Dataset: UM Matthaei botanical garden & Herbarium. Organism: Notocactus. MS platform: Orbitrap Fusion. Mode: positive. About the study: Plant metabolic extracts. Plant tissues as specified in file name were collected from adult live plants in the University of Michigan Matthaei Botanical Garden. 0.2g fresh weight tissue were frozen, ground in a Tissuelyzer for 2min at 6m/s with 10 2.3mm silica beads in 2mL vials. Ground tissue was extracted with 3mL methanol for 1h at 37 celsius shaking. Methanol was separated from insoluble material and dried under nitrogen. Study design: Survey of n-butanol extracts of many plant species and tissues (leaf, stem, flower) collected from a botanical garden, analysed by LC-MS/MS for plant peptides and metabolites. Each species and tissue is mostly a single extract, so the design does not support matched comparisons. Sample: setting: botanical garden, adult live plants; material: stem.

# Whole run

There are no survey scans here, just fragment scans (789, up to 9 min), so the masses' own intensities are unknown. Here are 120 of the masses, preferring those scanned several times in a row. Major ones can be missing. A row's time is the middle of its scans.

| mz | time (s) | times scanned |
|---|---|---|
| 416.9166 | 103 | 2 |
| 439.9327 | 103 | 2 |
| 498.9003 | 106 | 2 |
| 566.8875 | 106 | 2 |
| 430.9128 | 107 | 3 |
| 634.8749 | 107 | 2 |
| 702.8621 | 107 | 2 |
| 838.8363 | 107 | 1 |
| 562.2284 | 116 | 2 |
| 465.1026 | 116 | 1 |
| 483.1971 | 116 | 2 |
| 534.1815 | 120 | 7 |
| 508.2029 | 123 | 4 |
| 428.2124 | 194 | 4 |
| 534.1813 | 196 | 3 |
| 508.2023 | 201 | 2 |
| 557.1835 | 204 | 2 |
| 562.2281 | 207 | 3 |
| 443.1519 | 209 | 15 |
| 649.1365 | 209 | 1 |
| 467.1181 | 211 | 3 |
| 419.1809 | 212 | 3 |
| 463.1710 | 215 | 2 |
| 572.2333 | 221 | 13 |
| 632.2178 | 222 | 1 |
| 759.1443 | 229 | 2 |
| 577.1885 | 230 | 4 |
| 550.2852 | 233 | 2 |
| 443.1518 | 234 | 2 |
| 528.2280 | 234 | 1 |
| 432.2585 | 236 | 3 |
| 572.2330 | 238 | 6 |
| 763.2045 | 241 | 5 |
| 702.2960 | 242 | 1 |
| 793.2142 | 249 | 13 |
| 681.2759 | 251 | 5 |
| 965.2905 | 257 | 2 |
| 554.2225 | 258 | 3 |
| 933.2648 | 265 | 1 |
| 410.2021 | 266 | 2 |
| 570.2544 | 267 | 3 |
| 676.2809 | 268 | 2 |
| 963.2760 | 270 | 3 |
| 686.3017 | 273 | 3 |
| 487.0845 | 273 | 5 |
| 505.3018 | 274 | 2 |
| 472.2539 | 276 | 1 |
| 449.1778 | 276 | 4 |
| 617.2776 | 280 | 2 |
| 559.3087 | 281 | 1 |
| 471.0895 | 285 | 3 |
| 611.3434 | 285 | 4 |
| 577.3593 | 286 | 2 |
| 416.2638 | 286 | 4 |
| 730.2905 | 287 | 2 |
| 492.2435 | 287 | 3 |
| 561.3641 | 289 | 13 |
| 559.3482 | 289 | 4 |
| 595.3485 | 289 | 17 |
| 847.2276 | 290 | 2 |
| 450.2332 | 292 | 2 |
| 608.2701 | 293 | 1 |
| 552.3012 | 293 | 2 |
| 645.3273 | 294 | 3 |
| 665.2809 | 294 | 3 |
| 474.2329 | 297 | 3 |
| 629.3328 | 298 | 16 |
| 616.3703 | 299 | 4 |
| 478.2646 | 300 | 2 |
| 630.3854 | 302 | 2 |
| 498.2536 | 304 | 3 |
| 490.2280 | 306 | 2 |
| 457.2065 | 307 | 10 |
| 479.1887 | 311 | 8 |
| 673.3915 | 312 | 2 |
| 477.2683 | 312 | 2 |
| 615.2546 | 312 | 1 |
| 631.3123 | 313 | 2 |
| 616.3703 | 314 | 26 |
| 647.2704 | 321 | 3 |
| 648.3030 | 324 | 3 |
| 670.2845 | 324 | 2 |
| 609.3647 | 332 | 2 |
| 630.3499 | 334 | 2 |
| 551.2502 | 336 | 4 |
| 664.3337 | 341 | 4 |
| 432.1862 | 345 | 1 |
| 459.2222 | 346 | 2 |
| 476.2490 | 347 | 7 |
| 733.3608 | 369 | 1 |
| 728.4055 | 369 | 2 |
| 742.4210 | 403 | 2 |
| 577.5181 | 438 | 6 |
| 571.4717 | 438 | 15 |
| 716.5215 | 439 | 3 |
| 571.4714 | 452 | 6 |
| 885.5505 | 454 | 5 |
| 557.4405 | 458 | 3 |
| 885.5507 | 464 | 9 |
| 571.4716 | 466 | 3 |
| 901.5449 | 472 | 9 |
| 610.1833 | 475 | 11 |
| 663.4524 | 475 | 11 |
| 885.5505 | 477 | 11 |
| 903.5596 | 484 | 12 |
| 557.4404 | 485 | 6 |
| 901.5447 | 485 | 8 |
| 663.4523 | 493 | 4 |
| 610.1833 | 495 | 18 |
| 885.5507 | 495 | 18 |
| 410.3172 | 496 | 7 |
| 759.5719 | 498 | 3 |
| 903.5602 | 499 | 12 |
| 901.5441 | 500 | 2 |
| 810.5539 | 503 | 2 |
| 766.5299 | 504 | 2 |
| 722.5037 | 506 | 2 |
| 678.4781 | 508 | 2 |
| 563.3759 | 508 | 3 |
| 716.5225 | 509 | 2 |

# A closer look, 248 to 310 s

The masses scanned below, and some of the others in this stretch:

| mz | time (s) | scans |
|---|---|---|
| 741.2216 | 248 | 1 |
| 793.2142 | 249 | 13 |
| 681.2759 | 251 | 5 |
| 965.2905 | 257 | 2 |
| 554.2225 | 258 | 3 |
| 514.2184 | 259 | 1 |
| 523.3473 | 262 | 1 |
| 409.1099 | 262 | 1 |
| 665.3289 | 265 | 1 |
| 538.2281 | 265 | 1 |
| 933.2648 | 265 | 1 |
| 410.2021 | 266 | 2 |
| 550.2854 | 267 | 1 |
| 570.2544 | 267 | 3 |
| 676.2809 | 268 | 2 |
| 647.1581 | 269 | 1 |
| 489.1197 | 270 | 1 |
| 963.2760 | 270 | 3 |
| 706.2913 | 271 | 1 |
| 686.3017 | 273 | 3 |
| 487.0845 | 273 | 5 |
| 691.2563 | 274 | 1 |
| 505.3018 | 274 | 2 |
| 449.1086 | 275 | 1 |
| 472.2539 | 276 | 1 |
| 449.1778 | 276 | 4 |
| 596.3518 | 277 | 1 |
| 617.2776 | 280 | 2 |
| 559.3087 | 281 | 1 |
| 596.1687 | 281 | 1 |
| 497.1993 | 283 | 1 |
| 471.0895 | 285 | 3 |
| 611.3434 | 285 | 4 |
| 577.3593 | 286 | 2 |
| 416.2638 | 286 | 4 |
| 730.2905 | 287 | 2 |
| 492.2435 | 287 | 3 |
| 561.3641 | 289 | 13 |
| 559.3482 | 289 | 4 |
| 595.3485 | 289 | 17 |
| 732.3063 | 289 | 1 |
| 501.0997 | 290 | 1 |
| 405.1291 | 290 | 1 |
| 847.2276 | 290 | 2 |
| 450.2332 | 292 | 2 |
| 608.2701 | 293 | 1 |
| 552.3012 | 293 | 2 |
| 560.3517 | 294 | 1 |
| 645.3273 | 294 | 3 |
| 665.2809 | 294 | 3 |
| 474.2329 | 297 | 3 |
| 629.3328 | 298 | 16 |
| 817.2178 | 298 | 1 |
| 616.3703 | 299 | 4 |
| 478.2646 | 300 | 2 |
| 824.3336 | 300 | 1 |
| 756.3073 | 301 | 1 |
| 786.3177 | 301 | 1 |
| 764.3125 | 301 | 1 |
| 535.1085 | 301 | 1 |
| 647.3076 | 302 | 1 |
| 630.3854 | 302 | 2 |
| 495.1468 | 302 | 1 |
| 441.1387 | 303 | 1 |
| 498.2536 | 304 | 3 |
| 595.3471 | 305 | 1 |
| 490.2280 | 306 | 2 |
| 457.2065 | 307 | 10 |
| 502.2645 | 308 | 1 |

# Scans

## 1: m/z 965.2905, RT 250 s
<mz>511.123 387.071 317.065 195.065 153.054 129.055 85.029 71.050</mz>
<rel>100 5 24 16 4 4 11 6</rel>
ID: C44H53O24+; most likely C44H52O24 as [M+H]+. No structure assigned. Confidence 0.89.
Peak assignments: 511.123 C26H23O11+ | 387.071 C19H15O9+ | 317.065 C16H13O7+ | 195.065 C10H11O4+ | 153.054 C8H9O3+ | 129.055 C6H9O3+ | 85.029 C4H5O2+ | 71.050 C4H7O+

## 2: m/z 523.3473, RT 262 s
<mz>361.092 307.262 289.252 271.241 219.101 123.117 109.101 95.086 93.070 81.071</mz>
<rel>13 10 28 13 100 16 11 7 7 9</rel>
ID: Fragments with one fitting formula: 123.117 C9H15+, 109.101 C8H13+, 95.086 C7H11+, 93.070 C7H9+, 81.071 C6H9+.

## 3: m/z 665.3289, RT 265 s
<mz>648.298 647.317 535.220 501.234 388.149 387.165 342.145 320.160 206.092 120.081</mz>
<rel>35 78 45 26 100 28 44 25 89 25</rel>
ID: Neutral losses: H2O to 647.317. Fragments with one fitting formula: 120.081 C8H10N+. Often a marker: 120.081 (phenylalanine immonium); isomers are possible.

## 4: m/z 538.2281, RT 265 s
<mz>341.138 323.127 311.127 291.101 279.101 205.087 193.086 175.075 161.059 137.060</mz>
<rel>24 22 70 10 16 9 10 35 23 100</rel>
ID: [M+NH4]+ of C26H32O11. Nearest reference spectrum Dehydrodiconiferyl alcohol 4-O-beta-D-glucopyranoside, COc1cc(C2Oc3c(OC)cc(C=CCO)cc3C2CO)ccc1OC1OC(CO)C(O)C(O)C1O; the fit is partial, so an isomer is as likely.
Peak assignments: 341.138 C20H21O5+ | 311.127 C19H19O4+ | 291.101 C19H15O3+ | 279.101 C18H15O3+ | 205.087 C12H13O3+ | 193.086 C11H13O3+ | 175.075 C11H11O2+ | 161.059 C10H9O2+ | 137.060 C8H9O2+

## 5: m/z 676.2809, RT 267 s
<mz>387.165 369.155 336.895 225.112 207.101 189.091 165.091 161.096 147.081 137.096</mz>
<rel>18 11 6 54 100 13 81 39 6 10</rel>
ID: C30H46NO16+; most likely C30H42O16 as [M+NH4]+. No structure assigned. A better scan would help confirm this. Confidence 0.78.
Peak assignments: 387.165 C18H27O9+ | 369.155 C18H25O8+ | 225.112 C12H17O4+ | 207.101 C12H15O3+ | 189.091 C12H13O2+ | 165.091 C10H13O2+ | 161.096 C11H13O+ | 147.081 C10H11O+ | 137.096 C9H13O+

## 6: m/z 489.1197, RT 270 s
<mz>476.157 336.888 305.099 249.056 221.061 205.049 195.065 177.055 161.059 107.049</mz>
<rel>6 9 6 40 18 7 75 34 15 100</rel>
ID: Fragments with one fitting formula: 107.049 C7H7O+. Tentative formulas, best first: C22H26NaO9S+, score 0.18.

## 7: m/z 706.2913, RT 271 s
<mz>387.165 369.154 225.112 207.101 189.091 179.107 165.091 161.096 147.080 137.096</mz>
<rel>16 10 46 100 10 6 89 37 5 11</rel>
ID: Ion formula probably C31H48NO17+. A better scan would help confirm this. Confidence 0.75.
Peak assignments: 387.165 C18H27O9+ | 369.154 C18H25O8+ | 225.112 C12H17O4+ | 207.101 C12H15O3+ | 189.091 C12H13O2+ | 179.107 C11H15O2+ | 165.091 C10H13O2+ | 161.096 C11H13O+ | 147.080 C10H11O+ | 137.096 C9H13O+

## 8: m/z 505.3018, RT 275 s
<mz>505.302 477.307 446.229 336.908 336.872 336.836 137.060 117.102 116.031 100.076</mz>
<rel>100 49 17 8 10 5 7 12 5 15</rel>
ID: Ion formula probably C26H41N4O6+. Confidence 0.53.
Peak assignments: 505.302 C26H41N4O6+ precursor | 477.307 C25H41N4O5+ | 446.229 C23H32N3O6+ | 137.060 C8H9O2+ | 117.102 C5H13N2O+ | 100.076 C5H10NO+

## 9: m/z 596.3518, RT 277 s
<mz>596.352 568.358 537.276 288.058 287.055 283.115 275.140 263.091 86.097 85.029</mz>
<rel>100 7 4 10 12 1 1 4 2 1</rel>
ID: Neutral losses: CO to 568.358. Fragments with one fitting formula: 86.097 C5H12N+, 85.029 C4H5O2+. Often a marker: 86.097 (leucine or isoleucine immonium); isomers are possible.

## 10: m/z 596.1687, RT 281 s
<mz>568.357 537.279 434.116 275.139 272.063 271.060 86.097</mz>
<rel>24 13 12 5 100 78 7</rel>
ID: Ion formula probably C27H31O15+. What was isolated is the M+1 isotope of that ion. Confidence 0.87.

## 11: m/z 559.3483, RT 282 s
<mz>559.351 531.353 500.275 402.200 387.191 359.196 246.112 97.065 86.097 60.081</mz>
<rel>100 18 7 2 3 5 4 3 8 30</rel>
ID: Neutral losses: CO to 531.353, C3H9N to 500.275. Fragments with one fitting formula: 97.065 C6H9O+, 86.097 C5H12N+, 60.081 C3H10N+. Often a marker: 86.097 (leucine or isoleucine immonium); isomers are possible. Tentative formulas, best first: C30H47N4O6+, score 0.09.

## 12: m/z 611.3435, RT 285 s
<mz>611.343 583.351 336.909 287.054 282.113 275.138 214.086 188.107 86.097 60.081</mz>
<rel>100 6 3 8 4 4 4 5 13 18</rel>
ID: Ion formula probably C33H47N4O7+. Confidence 0.51.
Peak assignments: 611.343 C33H47N4O7+ precursor | 583.351 C32H47N4O6+ | 282.113 C17H16NO3+ | 275.138 C15H19N2O3+ | 214.086 C13H12NO2+ | 188.107 C12H14NO+ | 86.097 C5H12N+ | 60.081 C3H10N+

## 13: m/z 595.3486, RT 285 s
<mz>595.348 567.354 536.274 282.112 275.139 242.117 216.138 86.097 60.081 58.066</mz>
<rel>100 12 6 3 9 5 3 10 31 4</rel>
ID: Neutral losses: CO to 567.354, C3H9N to 536.274. Fragments with one fitting formula: 86.097 C5H12N+, 60.081 C3H10N+, 58.066 C3H8N+. Often a marker: 86.097 (leucine or isoleucine immonium); isomers are possible.

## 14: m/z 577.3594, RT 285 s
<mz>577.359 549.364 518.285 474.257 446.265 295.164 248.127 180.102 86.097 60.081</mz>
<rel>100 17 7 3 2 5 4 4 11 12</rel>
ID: Ion formula probably C30H49N4O7+. Confidence 0.51.
Peak assignments: 577.359 C30H49N4O7+ precursor | 549.364 C29H49N4O6+ | 518.285 C27H40N3O7+ | 446.265 C24H36N3O5+ | 248.127 C14H18NO3+ | 180.102 C10H14NO2+ | 86.097 C5H12N+ | 60.081 C3H10N+

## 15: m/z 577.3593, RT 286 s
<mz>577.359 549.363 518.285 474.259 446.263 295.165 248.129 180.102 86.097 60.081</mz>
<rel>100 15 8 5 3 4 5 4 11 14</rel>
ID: Ion formula probably C30H49N4O7+. Confidence 0.51.
Peak assignments: 577.359 C30H49N4O7+ precursor | 549.363 C29H49N4O6+ | 518.285 C27H40N3O7+ | 474.259 C25H36N3O6+ | 295.165 C15H23N2O4+ | 248.129 C14H18NO3+ | 180.102 C10H14NO2+ | 86.097 C5H12N+ | 60.081 C3H10N+

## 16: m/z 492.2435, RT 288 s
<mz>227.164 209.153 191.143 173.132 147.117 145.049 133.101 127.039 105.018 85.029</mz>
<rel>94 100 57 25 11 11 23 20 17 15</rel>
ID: C22H38NO11+; most likely C22H34O11 as [M+NH4]+. No structure assigned. Confidence 0.99.
Peak assignments: 227.164 C13H23O3+ | 209.153 C13H21O2+ | 191.143 C13H19O+ | 173.132 C13H17+ | 147.117 C11H15+ | 145.049 C6H9O4+ | 133.101 C10H13+ | 127.039 C6H7O3+ | 105.018 C3H5O4+ | 85.029 C4H5O2+

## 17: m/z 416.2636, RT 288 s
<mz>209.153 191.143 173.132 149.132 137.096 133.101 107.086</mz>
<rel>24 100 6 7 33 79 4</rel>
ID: C21H38NO7+; most likely C21H34O7 as [M+NH4]+. No structure assigned. Confidence 0.74.
Peak assignments: 209.153 C13H21O2+ | 191.143 C13H19O+ | 173.132 C13H17+ | 149.132 C11H17+ | 137.096 C9H13O+ | 133.101 C10H13+ | 107.086 C8H11+

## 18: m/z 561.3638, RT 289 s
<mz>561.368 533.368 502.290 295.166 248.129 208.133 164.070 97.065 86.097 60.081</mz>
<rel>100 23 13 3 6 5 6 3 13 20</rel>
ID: Ion formula probably C30H49N4O6+. Confidence 0.73.
Peak assignments: 561.368 C30H49N4O6+ precursor | 533.368 C29H49N4O5+ | 502.290 C27H40N3O6+ | 295.166 C15H23N2O4+ | 248.129 C14H18NO3+ | 208.133 C12H18NO2+ | 164.070 C9H10NO2+ | 97.065 C6H9O+ | 86.097 C5H12N+ | 60.081 C3H10N+

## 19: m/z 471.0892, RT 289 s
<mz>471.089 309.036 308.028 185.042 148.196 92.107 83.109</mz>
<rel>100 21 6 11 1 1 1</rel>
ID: Likely Kaempferol-3-O-glucoside, O=c1c(OC2OC(CO)C(O)C(O)C2O)c(-c2ccc(O)cc2)oc2cc(O)cc(O)c12 or a close isomer (C21H20O11, [M+Na]+). Confidence 0.82.
Peak assignments: 471.089 C21H20NaO11+ precursor | 309.036 C15H10NaO6+ | 308.028 C15H9NaO6+• | 185.042 C6H10NaO5+

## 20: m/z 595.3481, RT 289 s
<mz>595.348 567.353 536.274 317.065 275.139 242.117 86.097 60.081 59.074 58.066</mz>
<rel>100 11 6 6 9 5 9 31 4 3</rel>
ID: Ion formula probably C28H52NO12+. What was isolated is the M+1 isotope of that ion. Confidence 0.62.

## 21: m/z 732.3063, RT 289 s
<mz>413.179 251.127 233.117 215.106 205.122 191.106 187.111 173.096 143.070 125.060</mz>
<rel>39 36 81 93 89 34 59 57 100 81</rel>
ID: Tentative formulas, best first: C33H50NO17+, score 0.89. Top candidate: [M+NH4]+ of C33H46O17. If C33H50NO17+: peaks explained: 413.179 C20H29O9+, 251.127 C14H19O4+, 233.117 C14H17O3+, 215.106 C14H15O2+, 205.122 C13H17O2+, 191.106 C12H15O2+, 187.111 C13H15O+, 173.096 C12H13O+, 143.070 C7H11O3+, 125.060 C7H9O2+.

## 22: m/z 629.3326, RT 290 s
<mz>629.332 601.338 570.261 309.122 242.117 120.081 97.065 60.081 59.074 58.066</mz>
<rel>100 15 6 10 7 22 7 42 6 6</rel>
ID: Neutral losses: CO to 601.338, C3H9N to 570.261. Fragments with one fitting formula: 120.081 C8H10N+, 97.065 C6H9O+, 60.081 C3H10N+, 58.066 C3H8N+. Often a marker: 120.081 (phenylalanine immonium); isomers are possible.

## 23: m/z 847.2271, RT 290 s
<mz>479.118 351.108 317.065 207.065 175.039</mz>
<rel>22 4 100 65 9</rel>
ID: C39H43O21+; most likely C39H42O21 as [M+H]+. No structure assigned. Confidence 0.87.
Peak assignments: 479.118 C22H23O12+ | 351.108 C17H19O8+ | 317.065 C16H13O7+ | 207.065 C11H11O4+ | 175.039 C10H7O3+

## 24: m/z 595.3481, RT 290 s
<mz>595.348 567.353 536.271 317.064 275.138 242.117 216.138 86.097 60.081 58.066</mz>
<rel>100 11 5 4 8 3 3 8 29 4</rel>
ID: Neutral losses: CO to 567.353. Fragments with one fitting formula: 86.097 C5H12N+, 60.081 C3H10N+, 58.066 C3H8N+. Often a marker: 86.097 (leucine or isoleucine immonium); isomers are possible.

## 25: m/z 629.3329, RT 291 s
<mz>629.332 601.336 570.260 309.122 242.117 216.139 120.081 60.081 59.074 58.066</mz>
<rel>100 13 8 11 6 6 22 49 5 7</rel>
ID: Neutral losses: CO to 601.336, C3H9N to 570.260. Fragments with one fitting formula: 120.081 C8H10N+, 60.081 C3H10N+, 58.066 C3H8N+. Often a marker: 120.081 (phenylalanine immonium); isomers are possible.

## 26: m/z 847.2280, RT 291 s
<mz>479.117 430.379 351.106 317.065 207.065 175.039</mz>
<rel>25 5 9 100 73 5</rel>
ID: C39H43O21+; most likely C39H42O21 as [M+H]+. No structure assigned. Confidence 0.87.
Peak assignments: 479.117 C22H23O12+ | 351.106 C17H19O8+ | 317.065 C16H13O7+ | 207.065 C11H11O4+ | 175.039 C10H7O3+

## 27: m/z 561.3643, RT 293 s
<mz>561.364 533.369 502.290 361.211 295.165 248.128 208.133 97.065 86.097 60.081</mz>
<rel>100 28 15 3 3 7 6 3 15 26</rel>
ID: Ion formula probably C30H49N4O6+. Confidence 0.73.
Peak assignments: 561.364 C30H49N4O6+ precursor | 533.369 C29H49N4O5+ | 502.290 C27H40N3O6+ | 361.211 C20H29N2O4+ | 295.165 C15H23N2O4+ | 248.128 C14H18NO3+ | 208.133 C12H18NO2+ | 97.065 C6H9O+ | 86.097 C5H12N+ | 60.081 C3H10N+

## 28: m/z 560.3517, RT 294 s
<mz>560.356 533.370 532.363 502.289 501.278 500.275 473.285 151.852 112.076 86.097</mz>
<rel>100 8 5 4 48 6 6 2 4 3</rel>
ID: Neutral losses: C3H9N to 501.278. Fragments with one fitting formula: 112.076 C6H10NO+, 86.097 C5H12N+.

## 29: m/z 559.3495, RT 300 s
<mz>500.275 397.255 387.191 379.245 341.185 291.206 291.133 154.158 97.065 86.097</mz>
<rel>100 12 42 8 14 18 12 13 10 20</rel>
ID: Ion formula C30H47N4O6+; adduct and structure open. Confidence 0.95.
Peak assignments: 500.275 C27H38N3O6+ | 387.191 C21H27N2O5+ | 341.185 C20H25N2O3+ | 291.206 C17H27N2O2+ | 291.133 C15H19N2O4+ | 97.065 C6H9O+ | 86.097 C5H12N+

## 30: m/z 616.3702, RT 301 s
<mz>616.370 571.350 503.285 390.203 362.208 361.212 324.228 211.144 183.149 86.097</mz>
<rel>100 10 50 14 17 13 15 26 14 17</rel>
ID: C32H50N5O7+; most likely C32H49N5O7 as [M+H]+. No structure assigned. Confidence 0.94.
Peak assignments: 616.370 C32H50N5O7+ precursor | 571.350 C31H47N4O6+ | 503.285 C26H39N4O6+ | 390.203 C20H28N3O5+ | 362.208 C19H28N3O4+ | 361.212 C20H29N2O4+ | 324.228 C17H30N3O3+ | 211.144 C11H19N2O2+ | 183.149 C10H19N2O+ | 86.097 C5H12N+

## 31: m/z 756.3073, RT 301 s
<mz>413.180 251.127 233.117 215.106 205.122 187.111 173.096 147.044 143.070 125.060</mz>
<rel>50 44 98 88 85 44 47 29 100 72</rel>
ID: C35H50NO17+; most likely C35H46O17 as [M+NH4]+. No structure assigned. Confidence 0.78.
Peak assignments: 413.180 C20H29O9+ | 251.127 C14H19O4+ | 233.117 C14H17O3+ | 215.106 C14H15O2+ | 205.122 C13H17O2+ | 187.111 C13H15O+ | 173.096 C12H13O+ | 147.044 C9H7O2+ | 143.070 C7H11O3+ | 125.060 C7H9O2+

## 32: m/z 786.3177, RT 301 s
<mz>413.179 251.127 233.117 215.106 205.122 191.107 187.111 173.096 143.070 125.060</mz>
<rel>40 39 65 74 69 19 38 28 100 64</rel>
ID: Unknown.

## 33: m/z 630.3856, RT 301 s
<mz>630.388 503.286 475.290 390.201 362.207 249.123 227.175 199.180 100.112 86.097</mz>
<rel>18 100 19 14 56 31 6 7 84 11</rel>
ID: C33H52N5O7+; most likely C33H51N5O7 as [M+H]+. No structure assigned. Confidence 0.92.
Peak assignments: 630.388 C33H52N5O7+ precursor | 503.286 C26H39N4O6+ | 475.290 C25H39N4O5+ | 390.201 C20H28N3O5+ | 362.207 C19H28N3O4+ | 249.123 C13H17N2O3+ | 227.175 C12H23N2O2+ | 199.180 C11H23N2O+ | 100.112 C6H14N+ | 86.097 C5H12N+

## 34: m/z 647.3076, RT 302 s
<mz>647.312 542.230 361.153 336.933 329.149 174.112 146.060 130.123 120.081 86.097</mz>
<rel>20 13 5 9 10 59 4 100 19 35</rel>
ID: Fragments with one fitting formula: 120.081 C8H10N+, 86.097 C5H12N+. Often a marker: 120.081 (phenylalanine immonium), 86.097 (leucine or isoleucine immonium); isomers are possible.

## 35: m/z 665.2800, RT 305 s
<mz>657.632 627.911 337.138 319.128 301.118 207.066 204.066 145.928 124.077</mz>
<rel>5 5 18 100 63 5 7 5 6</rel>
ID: Ion formula probably C31H46NaO14+. This ion alone may not settle the call.

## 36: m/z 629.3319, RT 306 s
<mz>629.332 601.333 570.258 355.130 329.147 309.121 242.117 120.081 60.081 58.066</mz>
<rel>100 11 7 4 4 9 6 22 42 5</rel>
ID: Neutral losses: C3H9N to 570.258. Fragments with one fitting formula: 120.081 C8H10N+, 60.081 C3H10N+, 58.066 C3H8N+. Often a marker: 120.081 (phenylalanine immonium); isomers are possible.

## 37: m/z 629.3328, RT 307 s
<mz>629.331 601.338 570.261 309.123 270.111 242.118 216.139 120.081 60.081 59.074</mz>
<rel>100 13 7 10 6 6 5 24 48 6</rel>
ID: Neutral losses: CO to 601.338, C3H9N to 570.261. Fragments with one fitting formula: 120.081 C8H10N+, 60.081 C3H10N+. Often a marker: 120.081 (phenylalanine immonium); isomers are possible.

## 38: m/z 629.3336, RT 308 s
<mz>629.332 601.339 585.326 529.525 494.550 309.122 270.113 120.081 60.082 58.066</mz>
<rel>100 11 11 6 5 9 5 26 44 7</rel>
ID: Neutral losses: CO to 601.339. Fragments with one fitting formula: 120.081 C8H10N+, 60.082 C3H10N+, 58.066 C3H8N+. Often a marker: 120.081 (phenylalanine immonium); isomers are possible.

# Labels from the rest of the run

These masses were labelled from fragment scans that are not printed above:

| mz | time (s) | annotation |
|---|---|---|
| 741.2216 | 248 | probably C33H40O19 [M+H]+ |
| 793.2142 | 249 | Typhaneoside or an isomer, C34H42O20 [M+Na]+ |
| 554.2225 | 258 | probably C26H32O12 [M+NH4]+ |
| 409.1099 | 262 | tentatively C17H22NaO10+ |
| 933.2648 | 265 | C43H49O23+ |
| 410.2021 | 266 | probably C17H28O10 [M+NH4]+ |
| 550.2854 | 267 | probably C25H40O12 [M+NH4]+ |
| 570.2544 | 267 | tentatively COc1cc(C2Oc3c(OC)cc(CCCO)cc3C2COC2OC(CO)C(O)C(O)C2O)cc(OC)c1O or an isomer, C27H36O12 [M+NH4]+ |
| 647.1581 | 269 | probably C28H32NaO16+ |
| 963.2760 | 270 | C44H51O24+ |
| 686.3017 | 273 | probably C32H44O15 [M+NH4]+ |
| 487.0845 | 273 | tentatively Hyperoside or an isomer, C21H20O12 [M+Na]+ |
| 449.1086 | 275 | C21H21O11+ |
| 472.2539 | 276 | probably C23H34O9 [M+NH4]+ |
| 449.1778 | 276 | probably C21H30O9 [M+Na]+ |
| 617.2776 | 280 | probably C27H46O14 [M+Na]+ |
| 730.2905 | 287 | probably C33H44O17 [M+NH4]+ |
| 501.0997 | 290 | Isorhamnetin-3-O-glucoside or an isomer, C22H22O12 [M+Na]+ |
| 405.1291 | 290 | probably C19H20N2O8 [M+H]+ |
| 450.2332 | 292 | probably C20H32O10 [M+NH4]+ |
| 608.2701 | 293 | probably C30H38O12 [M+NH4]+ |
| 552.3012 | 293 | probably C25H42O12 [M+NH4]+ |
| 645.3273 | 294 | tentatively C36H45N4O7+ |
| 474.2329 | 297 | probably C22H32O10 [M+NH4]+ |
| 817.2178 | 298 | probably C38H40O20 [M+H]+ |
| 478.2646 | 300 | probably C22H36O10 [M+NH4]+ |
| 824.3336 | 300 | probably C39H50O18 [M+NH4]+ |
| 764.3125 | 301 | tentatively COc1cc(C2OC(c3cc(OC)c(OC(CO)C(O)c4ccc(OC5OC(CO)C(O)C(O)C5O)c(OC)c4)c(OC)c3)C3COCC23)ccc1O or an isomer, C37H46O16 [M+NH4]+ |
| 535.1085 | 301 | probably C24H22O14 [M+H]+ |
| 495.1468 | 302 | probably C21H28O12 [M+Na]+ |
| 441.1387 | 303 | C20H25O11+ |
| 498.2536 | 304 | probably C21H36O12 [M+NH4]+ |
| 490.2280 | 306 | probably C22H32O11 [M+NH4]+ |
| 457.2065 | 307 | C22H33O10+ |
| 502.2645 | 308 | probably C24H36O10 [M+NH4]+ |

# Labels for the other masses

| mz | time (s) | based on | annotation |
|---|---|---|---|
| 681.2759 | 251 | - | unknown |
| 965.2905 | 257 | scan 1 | probably C44H52O24 [M+H]+ |
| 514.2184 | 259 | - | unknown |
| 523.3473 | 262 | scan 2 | unknown |
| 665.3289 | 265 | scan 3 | unknown |
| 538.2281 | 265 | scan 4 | tentatively Dehydrodiconiferyl alcohol 4-O-beta-D-glucopyranoside or an isomer, C26H32O11 [M+NH4]+ |
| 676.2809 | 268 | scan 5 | probably C30H42O16 [M+NH4]+ |
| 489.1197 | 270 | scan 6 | unknown |
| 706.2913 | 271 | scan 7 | tentatively C31H48NO17+ |
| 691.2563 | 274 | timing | probably [M+Na]+ of the molecule that gives 686.3017 (C32H44O15) |
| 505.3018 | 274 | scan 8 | tentatively C26H41N4O6+ |
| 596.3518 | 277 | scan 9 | unknown |
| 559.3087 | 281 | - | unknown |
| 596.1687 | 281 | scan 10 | perhaps an isotope peak of C27H31O15+ |
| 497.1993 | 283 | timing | probably [M+Na]+ of the molecule that gives 492.2435 (C22H34O11) |
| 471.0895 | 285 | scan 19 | likely Kaempferol-3-O-glucoside or an isomer, C21H20O11 [M+Na]+ |
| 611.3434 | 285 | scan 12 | tentatively C33H47N4O7+ |
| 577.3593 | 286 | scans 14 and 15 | tentatively C30H49N4O7+ |
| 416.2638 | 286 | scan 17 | probably C21H34O7 [M+NH4]+ |
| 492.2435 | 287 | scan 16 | probably C22H34O11 [M+NH4]+ |
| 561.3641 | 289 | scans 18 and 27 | tentatively C30H49N4O6+ |
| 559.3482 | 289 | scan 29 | C30H47N4O6+ |
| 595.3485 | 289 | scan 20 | perhaps an isotope peak of C28H52NO12+ |
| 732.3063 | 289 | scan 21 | unknown |
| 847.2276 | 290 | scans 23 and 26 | probably C39H42O21 [M+H]+ |
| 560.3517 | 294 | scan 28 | unknown |
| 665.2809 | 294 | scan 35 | tentatively C31H46NaO14+ |
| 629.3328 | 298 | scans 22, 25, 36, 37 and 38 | unknown |
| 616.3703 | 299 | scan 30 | probably C32H49N5O7 [M+H]+ |
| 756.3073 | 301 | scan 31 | probably C35H46O17 [M+NH4]+ |
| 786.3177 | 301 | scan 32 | unknown |
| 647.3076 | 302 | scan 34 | unknown |
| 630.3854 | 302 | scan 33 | probably C33H51N5O7 [M+H]+ |
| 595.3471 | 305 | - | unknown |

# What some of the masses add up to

- At 273 s, 2 masses probably come from one molecule, C32H44O15: 686.3017 [M+NH4]+ and 691.2563 [M+Na]+.
- At 287 s, 2 masses probably come from one molecule, C22H34O11: 492.2435 [M+NH4]+ and 497.1993 [M+Na]+.